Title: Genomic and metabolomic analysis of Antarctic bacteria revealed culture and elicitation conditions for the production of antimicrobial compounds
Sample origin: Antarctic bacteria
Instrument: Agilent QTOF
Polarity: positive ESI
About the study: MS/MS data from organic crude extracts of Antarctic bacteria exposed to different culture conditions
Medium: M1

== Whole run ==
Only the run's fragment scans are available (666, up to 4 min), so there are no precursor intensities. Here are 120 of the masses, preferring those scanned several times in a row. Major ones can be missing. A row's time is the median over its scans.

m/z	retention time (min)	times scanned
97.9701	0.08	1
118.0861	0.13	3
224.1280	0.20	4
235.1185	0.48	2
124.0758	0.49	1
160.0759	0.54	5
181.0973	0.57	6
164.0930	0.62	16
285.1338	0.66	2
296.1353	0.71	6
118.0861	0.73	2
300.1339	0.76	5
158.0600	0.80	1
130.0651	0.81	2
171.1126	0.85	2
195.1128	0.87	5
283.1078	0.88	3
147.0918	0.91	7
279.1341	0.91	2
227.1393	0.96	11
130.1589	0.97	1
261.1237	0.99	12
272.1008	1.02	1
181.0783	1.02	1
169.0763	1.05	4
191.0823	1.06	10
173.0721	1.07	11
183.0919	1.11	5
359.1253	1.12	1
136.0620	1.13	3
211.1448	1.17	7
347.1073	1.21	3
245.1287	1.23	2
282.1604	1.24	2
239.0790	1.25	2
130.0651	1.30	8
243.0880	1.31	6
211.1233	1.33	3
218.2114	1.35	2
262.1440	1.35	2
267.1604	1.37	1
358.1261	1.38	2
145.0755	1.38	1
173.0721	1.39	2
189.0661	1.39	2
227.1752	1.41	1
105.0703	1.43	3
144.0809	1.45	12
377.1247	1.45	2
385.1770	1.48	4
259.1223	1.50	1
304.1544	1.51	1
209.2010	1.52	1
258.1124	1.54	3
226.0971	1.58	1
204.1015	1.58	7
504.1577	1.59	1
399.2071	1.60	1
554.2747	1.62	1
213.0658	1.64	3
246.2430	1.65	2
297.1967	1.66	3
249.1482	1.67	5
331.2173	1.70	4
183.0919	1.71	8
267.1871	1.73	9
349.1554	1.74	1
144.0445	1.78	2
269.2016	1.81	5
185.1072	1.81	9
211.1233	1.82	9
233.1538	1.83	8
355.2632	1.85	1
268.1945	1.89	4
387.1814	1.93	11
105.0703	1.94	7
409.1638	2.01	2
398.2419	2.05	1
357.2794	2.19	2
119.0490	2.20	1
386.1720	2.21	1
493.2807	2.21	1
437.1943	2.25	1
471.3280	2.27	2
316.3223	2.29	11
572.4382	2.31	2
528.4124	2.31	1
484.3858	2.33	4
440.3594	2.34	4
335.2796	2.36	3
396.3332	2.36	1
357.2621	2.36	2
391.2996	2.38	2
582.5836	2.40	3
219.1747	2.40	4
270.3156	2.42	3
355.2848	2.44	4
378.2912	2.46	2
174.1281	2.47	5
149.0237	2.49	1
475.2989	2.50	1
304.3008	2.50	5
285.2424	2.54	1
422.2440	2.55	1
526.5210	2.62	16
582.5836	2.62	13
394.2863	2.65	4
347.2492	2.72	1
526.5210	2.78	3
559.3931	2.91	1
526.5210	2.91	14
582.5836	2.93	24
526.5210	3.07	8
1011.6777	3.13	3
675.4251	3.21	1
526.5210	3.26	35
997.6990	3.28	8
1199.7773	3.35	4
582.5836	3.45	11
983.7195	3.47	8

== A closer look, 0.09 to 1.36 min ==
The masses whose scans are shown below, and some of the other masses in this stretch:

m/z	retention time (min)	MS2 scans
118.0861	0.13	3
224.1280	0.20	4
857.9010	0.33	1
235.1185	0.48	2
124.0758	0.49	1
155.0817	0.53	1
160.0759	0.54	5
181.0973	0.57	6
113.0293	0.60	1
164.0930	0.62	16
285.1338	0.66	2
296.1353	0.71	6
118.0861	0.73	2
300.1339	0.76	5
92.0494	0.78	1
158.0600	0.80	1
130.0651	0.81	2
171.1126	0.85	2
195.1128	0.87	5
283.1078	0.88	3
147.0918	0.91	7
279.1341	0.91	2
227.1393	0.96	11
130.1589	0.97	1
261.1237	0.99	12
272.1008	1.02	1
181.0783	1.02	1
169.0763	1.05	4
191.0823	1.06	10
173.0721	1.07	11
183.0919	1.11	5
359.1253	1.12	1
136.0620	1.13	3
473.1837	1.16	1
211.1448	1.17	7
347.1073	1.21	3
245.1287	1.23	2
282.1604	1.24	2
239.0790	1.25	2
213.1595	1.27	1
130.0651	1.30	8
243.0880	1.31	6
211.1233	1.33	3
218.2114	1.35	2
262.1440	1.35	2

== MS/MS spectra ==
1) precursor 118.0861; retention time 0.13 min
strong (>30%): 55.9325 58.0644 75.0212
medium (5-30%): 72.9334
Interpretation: Ion formula C5H12NO2+; adduct and structure open.
Annotated peaks: 58.0644 C3H8N+ (loss of C2H4O2)

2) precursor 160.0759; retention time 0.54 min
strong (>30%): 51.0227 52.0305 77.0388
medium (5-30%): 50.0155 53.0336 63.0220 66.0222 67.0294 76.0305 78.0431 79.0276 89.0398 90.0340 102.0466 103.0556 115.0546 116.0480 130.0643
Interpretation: Ion formula C10H10NO+; adduct and structure open.
Annotated peaks: 51.0227 C4H3+ (loss of C6H7NO) | 63.0220 C5H3+ (loss of C5H7NO) | 77.0388 C6H5+ (loss of C4H5NO) | 89.0398 C7H5+ (loss of C3H5NO) | 90.0340 C6H4N+ (loss of C4H6O) | 115.0546 C9H7+ (loss of CH3NO) | 116.0480 C8H6N+ (loss of C2H4O) | 130.0643 C9H8N+ (loss of CH2O)

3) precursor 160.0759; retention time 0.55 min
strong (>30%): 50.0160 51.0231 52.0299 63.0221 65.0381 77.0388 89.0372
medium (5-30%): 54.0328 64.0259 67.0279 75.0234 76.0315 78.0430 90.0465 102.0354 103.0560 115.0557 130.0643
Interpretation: C10H10NO+; most likely C10H9NO as [M+H]+. No structure assigned.
Annotated peaks: 51.0231 C4H3+ (loss of C6H7NO) | 54.0328 C3H4N+ (loss of C7H6O) | 63.0221 C5H3+ (loss of C5H7NO) | 65.0381 C5H5+ (loss of C5H5NO) | 77.0388 C6H5+ (loss of C4H5NO) | 89.0372 C7H5+ (loss of C3H5NO) | 130.0643 C9H8N+ (loss of CH2O)

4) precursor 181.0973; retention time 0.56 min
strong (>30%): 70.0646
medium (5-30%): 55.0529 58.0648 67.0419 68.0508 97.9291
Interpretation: Ion formula C9H13N2O2+; adduct and structure open.
Annotated peaks: 55.0529 C4H7+ (loss of C5H6N2O2) | 58.0648 C3H8N+ (loss of C6H5NO2) | 68.0508 C4H6N+ (loss of C5H7NO2) | 70.0646 C4H8N+ (loss of C5H5NO2)

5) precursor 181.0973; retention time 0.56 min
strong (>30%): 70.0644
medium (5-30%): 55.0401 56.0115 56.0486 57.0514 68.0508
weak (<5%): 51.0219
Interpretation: Ion formula C9H13N2O2+; adduct and structure open.
Annotated peaks: 51.0219 C4H3+ (loss of C5H10N2O2) | 56.0115 C2H2NO+ (loss of C7H11NO) | 56.0486 C3H6N+ (loss of C6H7NO2) | 68.0508 C4H6N+ (loss of C5H7NO2) | 70.0644 C4H8N+ (loss of C5H5NO2)

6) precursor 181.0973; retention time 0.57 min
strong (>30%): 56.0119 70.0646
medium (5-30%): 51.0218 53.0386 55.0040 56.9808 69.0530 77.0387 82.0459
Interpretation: Ion formula C9H13N2O2+; adduct and structure open.
Annotated peaks: 51.0218 C4H3+ (loss of C5H10N2O2) | 53.0386 C4H5+ (loss of C5H8N2O2) | 56.0119 C2H2NO+ (loss of C7H11NO) | 70.0646 C4H8N+ (loss of C5H5NO2) | 77.0387 C6H5+ (loss of C3H8N2O2)

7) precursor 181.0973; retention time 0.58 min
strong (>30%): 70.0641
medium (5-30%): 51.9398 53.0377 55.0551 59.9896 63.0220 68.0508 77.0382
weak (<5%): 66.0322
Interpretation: Ion formula C9H13N2O2+; adduct and structure open.
Annotated peaks: 53.0377 C4H5+ (loss of C5H8N2O2) | 55.0551 C4H7+ (loss of C5H6N2O2) | 63.0220 C5H3+ (loss of C4H10N2O2) | 66.0322 C4H4N+ (loss of C5H9NO2) | 68.0508 C4H6N+ (loss of C5H7NO2) | 70.0641 C4H8N+ (loss of C5H5NO2) | 77.0382 C6H5+ (loss of C3H8N2O2)

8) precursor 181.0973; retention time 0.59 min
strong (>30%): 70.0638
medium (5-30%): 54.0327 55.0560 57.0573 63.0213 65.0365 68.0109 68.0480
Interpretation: Ion formula C9H13N2O2+; adduct and structure open.
Annotated peaks: 54.0327 C3H4N+ (loss of C6H9NO2) | 63.0213 C5H3+ (loss of C4H10N2O2) | 68.0480 C4H6N+ (loss of C5H7NO2) | 70.0638 C4H8N+ (loss of C5H5NO2)

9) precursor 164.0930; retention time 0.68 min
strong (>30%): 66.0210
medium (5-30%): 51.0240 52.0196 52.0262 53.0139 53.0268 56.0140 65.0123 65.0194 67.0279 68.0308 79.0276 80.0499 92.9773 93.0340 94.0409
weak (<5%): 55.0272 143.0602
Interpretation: C7H10N5+; most likely C7H9N5 as [M+H]+. No structure assigned.
Structure candidates for C7H9N5 [M+H]+, most likely first: 6-dimethylaminopurine, CN(C)c1ncnc2nc[nH]c12, p=0.26 | N,N-dimethylpurin-4-amine, CN(C)C12N=CN=CC1=NC=N2, p=0.06 | not listed, p=0.68
Annotated peaks: 51.0240 C4H3+ (loss of C3H7N5) | 52.0196 C3H2N+ (loss of C4H8N4) | 53.0139 C2HN2+ (loss of C5H9N3) | 55.0272 C2H3N2+ (loss of C5H7N3) | 65.0123 C3HN2+ (loss of C4H9N3) | 67.0279 C3H3N2+ (loss of C4H7N3) | 79.0276 C4H3N2+ (loss of C3H7N3) | 80.0499 C5H6N+ (loss of C2H4N4) | 94.0409 C4H4N3+ (loss of C3H6N2)

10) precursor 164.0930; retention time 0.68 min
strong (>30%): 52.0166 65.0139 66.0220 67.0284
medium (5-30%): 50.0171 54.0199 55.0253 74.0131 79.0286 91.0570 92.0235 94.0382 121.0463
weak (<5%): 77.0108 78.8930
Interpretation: Ion formula C7H10N5+; adduct and structure open.
Annotated peaks: 52.0166 C3H2N+ (loss of C4H8N4) | 65.0139 C3HN2+ (loss of C4H9N3) | 79.0286 C4H3N2+ (loss of C3H7N3) | 92.0235 C4H2N3+ (loss of C3H8N2) | 94.0382 C4H4N3+ (loss of C3H6N2)

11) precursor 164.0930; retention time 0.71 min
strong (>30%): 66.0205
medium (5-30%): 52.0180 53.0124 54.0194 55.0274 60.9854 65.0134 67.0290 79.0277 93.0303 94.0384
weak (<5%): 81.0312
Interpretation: Ion formula C7H10N5+; adduct and structure open.
Annotated peaks: 52.0180 C3H2N+ (loss of C4H8N4) | 53.0124 C2HN2+ (loss of C5H9N3) | 55.0274 C2H3N2+ (loss of C5H7N3) | 65.0134 C3HN2+ (loss of C4H9N3) | 67.0290 C3H3N2+ (loss of C4H7N3) | 79.0277 C4H3N2+ (loss of C3H7N3) | 94.0384 C4H4N3+ (loss of C3H6N2)

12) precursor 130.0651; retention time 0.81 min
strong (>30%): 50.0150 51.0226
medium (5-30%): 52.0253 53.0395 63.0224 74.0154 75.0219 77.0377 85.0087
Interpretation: Quinoline, C9H7N, [M+H]+, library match (level 2). SMILES n1cccc2ccccc12.
Annotated peaks: 51.0226 C4H3+ (loss of C5H5N) | 63.0224 C5H3+ (loss of C4H5N) | 77.0377 C6H5+ phenyl

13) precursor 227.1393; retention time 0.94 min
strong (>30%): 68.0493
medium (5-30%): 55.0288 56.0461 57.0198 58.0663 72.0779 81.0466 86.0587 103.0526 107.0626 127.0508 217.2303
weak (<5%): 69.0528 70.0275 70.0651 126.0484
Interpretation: C11H19N2O3+; most likely C11H18N2O3 as [M+H]+. No structure assigned.
Structure candidates for C11H18N2O3 [M+H]+, most likely first: CC(C)CC1NC(=O)C2C(O)CCN2C1=O, p=0.10 | cyclo(L-Leu-L-4-Hyp), CC(C)CC1NC(=O)C2CC(O)CN2C1=O, p=0.09 | CCC(C)C1NC(=O)C2C(O)CCN2C1=O, p=0.06 | CCC(C)C1NC(=O)C2CC(O)CN2C1=O, p=0.04 | not listed, p=0.71
Annotated peaks: 55.0288 C2H3N2+ (loss of C9H16O3) | 58.0663 C3H8N+ (loss of C8H11NO3) | 68.0493 C4H6N+ (loss of C7H13NO3) | 86.0587 C4H8NO+ (loss of C7H11NO2) | 103.0526 C8H7+ | 127.0508 C5H7N2O2+ (loss of C6H12O)

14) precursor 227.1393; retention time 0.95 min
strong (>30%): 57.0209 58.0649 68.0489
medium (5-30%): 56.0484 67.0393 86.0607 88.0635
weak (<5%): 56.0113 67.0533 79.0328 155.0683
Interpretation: C11H19N2O3+; most likely C11H18N2O3 as [M+H]+. No structure assigned.
Structure candidates for C11H18N2O3 [M+H]+, most likely first: CC(C)CC1NC(=O)C2C(O)CCN2C1=O, p=0.10 | cyclo(L-Leu-L-4-Hyp), CC(C)CC1NC(=O)C2CC(O)CN2C1=O, p=0.09 | CCC(C)C1NC(=O)C2C(O)CCN2C1=O, p=0.06 | CCC(C)C1NC(=O)C2CC(O)CN2C1=O, p=0.04 | not listed, p=0.71
Annotated peaks: 56.0113 C2H2NO+ (loss of C9H17NO2) | 56.0484 C3H6N+ (loss of C8H13NO3) | 58.0649 C3H8N+ (loss of C8H11NO3) | 68.0489 C4H6N+ (loss of C7H13NO3) | 86.0607 C4H8NO+ (loss of C7H11NO2)

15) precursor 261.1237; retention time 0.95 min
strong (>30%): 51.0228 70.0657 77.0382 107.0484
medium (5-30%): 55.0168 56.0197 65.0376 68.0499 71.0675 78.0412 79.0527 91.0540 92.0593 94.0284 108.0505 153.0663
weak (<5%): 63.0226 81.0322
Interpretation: cyclo(tyrosyl-prolyl), O=C1NC(Cc2ccc(O)cc2)C(=O)N2CCCC12 or a close isomer (C14H16N2O3, [M+H]+).
Annotated peaks: 51.0228 C4H3+ | 55.0168 C3H3O+ | 65.0376 C5H5+ (loss of C9H12N2O3) | 68.0499 C4H6N+ (loss of C10H11NO3) | 70.0657 C4H8N+ (loss of C10H9NO3) | 77.0382 C6H5+ (loss of C8H12N2O3) | 79.0527 C6H7+ (loss of C8H10N2O3) | 91.0540 C7H7+ (loss of C7H10N2O3) | 94.0284 C5H4NO+ (loss of C9H13NO2) | 107.0484 C7H7O+ (loss of C7H10N2O2) | 153.0663 C7H9N2O2+ (loss of C7H8O)

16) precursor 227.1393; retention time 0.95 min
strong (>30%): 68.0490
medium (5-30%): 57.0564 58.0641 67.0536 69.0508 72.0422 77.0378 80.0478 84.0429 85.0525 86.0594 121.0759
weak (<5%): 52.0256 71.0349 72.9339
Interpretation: C11H19N2O3+; most likely C11H18N2O3 as [M+H]+. No structure assigned.
Structure candidates for C11H18N2O3 [M+H]+, most likely first: CC(C)CC1NC(=O)C2C(O)CCN2C1=O, p=0.10 | cyclo(L-Leu-L-4-Hyp), CC(C)CC1NC(=O)C2CC(O)CN2C1=O, p=0.09 | CCC(C)C1NC(=O)C2C(O)CCN2C1=O, p=0.06 | CCC(C)C1NC(=O)C2CC(O)CN2C1=O, p=0.04 | not listed, p=0.71
Annotated peaks: 58.0641 C3H8N+ (loss of C8H11NO3) | 67.0536 C5H7+ (loss of C6H12N2O3) | 68.0490 C4H6N+ (loss of C7H13NO3) | 77.0378 C6H5+ (loss of C5H14N2O3) | 80.0478 C5H6N+ (loss of C6H13NO3) | 84.0429 C4H6NO+ (loss of C7H13NO2) | 86.0594 C4H8NO+ (loss of C7H11NO2) | 121.0759 C7H9N2+ (loss of C4H10O3)

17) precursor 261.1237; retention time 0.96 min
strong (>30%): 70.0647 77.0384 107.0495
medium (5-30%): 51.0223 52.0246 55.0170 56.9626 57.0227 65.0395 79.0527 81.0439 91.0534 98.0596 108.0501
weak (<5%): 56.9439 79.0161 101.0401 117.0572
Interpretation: cyclo(tyrosyl-prolyl), O=C1NC(Cc2ccc(O)cc2)C(=O)N2CCCC12 or a close isomer (C14H16N2O3, [M+H]+).
Annotated peaks: 51.0223 C4H3+ | 55.0170 C3H3O+ | 65.0395 C5H5+ (loss of C9H12N2O3) | 70.0647 C4H8N+ (loss of C10H9NO3) | 77.0384 C6H5+ (loss of C8H12N2O3) | 79.0161 C5H3O+ (loss of C9H14N2O2) | 79.0527 C6H7+ (loss of C8H10N2O3) | 81.0439 C4H5N2+ (loss of C10H12O3) | 91.0534 C7H7+ (loss of C7H10N2O3) | 98.0596 C5H8NO+ (loss of C9H9NO2) | 107.0495 C7H7O+ (loss of C7H10N2O2)

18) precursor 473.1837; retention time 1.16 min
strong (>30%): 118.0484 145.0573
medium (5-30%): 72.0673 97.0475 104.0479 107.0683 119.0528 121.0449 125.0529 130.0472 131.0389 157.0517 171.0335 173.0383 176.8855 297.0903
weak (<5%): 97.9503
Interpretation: Fragments with one fitting formula: 118.0484 C4H8NO3+, 107.0683 C4H11O3+. No formula scored well. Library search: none.

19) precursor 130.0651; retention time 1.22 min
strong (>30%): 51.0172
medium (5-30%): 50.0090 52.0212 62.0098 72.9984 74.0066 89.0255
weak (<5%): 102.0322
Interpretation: Best ion formula, uncertain: C9H8N+. Much of the strong signal is not assigned to this ion.

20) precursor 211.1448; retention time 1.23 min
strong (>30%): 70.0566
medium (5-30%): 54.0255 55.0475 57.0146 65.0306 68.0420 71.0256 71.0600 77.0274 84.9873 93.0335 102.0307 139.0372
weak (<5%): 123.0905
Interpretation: Best ion formula, uncertain: C11H19N2O2+. This scan alone may not settle the call. Much of the strong signal is not assigned to this ion.

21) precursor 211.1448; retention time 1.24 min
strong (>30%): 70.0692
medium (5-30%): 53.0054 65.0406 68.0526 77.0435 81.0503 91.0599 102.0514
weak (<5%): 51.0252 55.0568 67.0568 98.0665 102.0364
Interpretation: Ion formula C11H19N2O2+; adduct and structure open. This scan alone may not settle the call. Much of the strong signal is not assigned to this ion.

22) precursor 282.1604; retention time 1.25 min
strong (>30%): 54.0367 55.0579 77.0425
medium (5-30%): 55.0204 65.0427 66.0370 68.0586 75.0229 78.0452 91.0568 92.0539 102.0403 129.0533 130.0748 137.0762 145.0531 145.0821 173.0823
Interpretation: Ion formula C17H20N3O+; adduct and structure open. This scan alone may not settle the call. Much of the strong signal is not assigned to this ion.

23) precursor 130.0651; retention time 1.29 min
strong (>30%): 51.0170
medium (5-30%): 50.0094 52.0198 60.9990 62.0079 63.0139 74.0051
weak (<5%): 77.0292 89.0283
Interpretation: Best ion formula, uncertain: C9H8N+. Much of the strong signal is not assigned to this ion.

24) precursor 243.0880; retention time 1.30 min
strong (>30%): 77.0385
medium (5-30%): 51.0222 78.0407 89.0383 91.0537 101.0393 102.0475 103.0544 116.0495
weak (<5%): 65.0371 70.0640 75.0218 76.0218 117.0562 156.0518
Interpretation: [M+H]+ of C12H10N4O2. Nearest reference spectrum lumichrome, Cc1cc2nc3[nH]c(=O)[nH]c(=O)c3nc2cc1C; the fit is partial, so an isomer is as likely.
Annotated peaks: 51.0222 C4H3+ (loss of C8H8N4O2) | 65.0371 C5H5+ (loss of C7H6N4O2) | 77.0385 C6H5+ (loss of C6H6N4O2) | 89.0383 C7H5+ (loss of C5H6N4O2) | 91.0537 C7H7+ (loss of C5H4N4O2) | 101.0393 C8H5+ (loss of C4H6N4O2) | 103.0544 C8H7+ (loss of C4H4N4O2) | 116.0495 C8H6N+ (loss of C4H5N3O2)

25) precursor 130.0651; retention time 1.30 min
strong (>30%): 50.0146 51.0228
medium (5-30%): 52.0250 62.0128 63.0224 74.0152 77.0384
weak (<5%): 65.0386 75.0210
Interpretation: Neutral formula C9H7N ([M+H]+); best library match Quinoline, SMILES c1ccc2ncccc2c1.
Annotated peaks: 51.0228 C4H3+ (loss of C5H5N) | 63.0224 C5H3+ (loss of C4H5N) | 77.0384 C6H5+ phenyl

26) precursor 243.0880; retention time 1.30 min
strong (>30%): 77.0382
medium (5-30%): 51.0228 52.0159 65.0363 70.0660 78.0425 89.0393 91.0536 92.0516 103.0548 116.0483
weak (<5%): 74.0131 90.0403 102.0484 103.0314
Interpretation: Formula C12H10N4O2, ion [M+H]+. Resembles lumichrome ([nH]1c(=O)[nH]c2nc3cc(C)c(C)cc3nc2c1=O) but not peak for peak; possibly an isomer.
Annotated peaks: 51.0228 C4H3+ (loss of C8H8N4O2) | 77.0382 C6H5+ (loss of C6H6N4O2) | 89.0393 C7H5+ (loss of C5H6N4O2) | 91.0536 C7H7+ (loss of C5H4N4O2) | 103.0548 C8H7+ (loss of C4H4N4O2) | 116.0483 C8H6N+ (loss of C4H5N3O2)

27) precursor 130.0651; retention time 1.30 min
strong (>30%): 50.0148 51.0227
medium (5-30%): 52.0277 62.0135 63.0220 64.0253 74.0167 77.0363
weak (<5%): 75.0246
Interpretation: [M+H]+, C9H7N, c1ccc2ncccc2c1, Quinoline [level 2].
Annotated peaks: 51.0227 C4H3+ (loss of C5H5N) | 63.0220 C5H3+ (loss of C4H5N)

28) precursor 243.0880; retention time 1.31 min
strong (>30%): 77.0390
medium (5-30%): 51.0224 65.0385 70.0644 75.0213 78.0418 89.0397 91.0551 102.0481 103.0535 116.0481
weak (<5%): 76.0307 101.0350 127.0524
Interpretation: [M+H]+ of C12H10N4O2. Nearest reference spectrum lumichrome, c1c(C)c(C)cc2nc3[nH]c(=O)[nH]c(=O)c3nc12; the fit is partial, so an isomer is as likely.
Annotated peaks: 51.0224 C4H3+ (loss of C8H8N4O2) | 65.0385 C5H5+ (loss of C7H6N4O2) | 77.0390 C6H5+ (loss of C6H6N4O2) | 89.0397 C7H5+ (loss of C5H6N4O2) | 91.0551 C7H7+ (loss of C5H4N4O2) | 101.0350 C3H5N2O2+ (loss of C9H6N2) | 103.0535 C8H7+ (loss of C4H4N4O2) | 116.0481 C8H6N+ (loss of C4H5N3O2)

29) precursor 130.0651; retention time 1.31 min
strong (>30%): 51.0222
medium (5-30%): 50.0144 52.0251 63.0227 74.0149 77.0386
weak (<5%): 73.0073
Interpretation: Quinoline, C9H7N, [M+H]+, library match (level 2). SMILES c1ccc2ncccc2c1.
Annotated peaks: 51.0222 C4H3+ (loss of C5H5N) | 63.0227 C5H3+ (loss of C4H5N) | 77.0386 C6H5+ phenyl

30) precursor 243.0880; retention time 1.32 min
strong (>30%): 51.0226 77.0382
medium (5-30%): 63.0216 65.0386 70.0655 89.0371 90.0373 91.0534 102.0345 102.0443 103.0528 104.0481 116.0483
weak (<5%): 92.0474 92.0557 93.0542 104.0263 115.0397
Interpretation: Tentative: lumichrome (C12H10N4O2, [M+H]+), Cc1cc2nc3[nH]c(=O)[nH]c(=O)c3nc2cc1C, or a close isomer.
Annotated peaks: 51.0226 C4H3+ (loss of C8H8N4O2) | 63.0216 C5H3+ (loss of C7H8N4O2) | 65.0386 C5H5+ (loss of C7H6N4O2) | 77.0382 C6H5+ (loss of C6H6N4O2) | 89.0371 C7H5+ (loss of C5H6N4O2) | 91.0534 C7H7+ (loss of C5H4N4O2) | 102.0345 C7H4N+ (loss of C5H7N3O2) | 103.0528 C8H7+ (loss of C4H4N4O2) | 104.0481 C7H6N+ (loss of C5H5N3O2) | 116.0483 C8H6N+ (loss of C4H5N3O2)

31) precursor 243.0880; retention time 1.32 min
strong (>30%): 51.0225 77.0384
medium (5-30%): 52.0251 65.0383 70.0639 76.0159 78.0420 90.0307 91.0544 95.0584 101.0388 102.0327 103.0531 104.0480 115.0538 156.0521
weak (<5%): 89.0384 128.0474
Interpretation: Level 3: C12H10N4O2 | [M+H]+ | lumichrome or isomer | Cc1cc2nc3[nH]c(=O)[nH]c(=O)c3nc2cc1C.
Annotated peaks: 51.0225 C4H3+ (loss of C8H8N4O2) | 65.0383 C5H5+ (loss of C7H6N4O2) | 77.0384 C6H5+ (loss of C6H6N4O2) | 89.0384 C7H5+ (loss of C5H6N4O2) | 91.0544 C7H7+ (loss of C5H4N4O2) | 101.0388 C8H5+ (loss of C4H6N4O2) | 102.0327 C7H4N+ (loss of C5H7N3O2) | 103.0531 C8H7+ (loss of C4H4N4O2) | 104.0480 C7H6N+ (loss of C5H5N3O2)

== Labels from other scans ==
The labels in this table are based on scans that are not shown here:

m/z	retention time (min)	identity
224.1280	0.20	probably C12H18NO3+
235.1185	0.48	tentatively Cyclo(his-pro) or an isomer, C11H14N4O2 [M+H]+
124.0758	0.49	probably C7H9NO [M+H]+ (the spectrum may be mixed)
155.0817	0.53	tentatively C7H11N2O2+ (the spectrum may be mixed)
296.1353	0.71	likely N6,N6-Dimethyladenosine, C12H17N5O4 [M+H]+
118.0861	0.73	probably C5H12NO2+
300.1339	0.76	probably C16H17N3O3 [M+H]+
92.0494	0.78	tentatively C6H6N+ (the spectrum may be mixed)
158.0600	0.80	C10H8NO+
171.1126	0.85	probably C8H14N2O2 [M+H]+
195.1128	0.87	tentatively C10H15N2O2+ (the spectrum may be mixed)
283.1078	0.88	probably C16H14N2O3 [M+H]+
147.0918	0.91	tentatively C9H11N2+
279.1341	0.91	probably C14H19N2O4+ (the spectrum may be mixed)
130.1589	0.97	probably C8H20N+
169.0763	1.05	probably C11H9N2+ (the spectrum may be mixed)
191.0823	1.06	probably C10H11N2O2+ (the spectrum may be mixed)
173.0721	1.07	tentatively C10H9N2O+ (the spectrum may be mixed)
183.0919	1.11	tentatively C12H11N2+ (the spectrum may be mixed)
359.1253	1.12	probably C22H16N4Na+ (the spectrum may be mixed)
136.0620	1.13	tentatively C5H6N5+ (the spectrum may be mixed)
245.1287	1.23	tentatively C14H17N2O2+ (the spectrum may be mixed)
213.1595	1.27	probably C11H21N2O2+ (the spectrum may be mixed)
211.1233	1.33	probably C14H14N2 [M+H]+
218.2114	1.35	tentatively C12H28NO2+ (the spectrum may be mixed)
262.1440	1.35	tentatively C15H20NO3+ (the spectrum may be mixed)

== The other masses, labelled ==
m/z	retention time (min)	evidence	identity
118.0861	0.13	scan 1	C5H12NO2+
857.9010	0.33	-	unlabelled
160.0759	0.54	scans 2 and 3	probably C10H9NO [M+H]+
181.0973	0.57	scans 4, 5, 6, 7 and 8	C9H13N2O2+
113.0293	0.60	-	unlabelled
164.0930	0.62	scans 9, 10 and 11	probably C7H9N5 [M+H]+
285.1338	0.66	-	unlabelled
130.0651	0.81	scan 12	putatively Quinoline, C9H7N [M+H]+
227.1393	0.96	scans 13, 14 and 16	probably C11H18N2O3 [M+H]+
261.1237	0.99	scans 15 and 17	cyclo(tyrosyl-prolyl) or an isomer, C14H16N2O3 [M+H]+
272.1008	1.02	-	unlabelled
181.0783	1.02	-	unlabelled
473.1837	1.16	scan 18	unlabelled
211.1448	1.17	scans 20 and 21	tentatively C11H19N2O2+ (the spectrum may be mixed)
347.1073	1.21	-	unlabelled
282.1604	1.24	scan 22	probably C17H20N3O+ (the spectrum may be mixed)
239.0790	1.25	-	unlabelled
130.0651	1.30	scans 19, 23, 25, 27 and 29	putatively Quinoline, C9H7N [M+H]+
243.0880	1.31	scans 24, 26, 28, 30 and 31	tentatively lumichrome or an isomer, C12H10N4O2 [M+H]+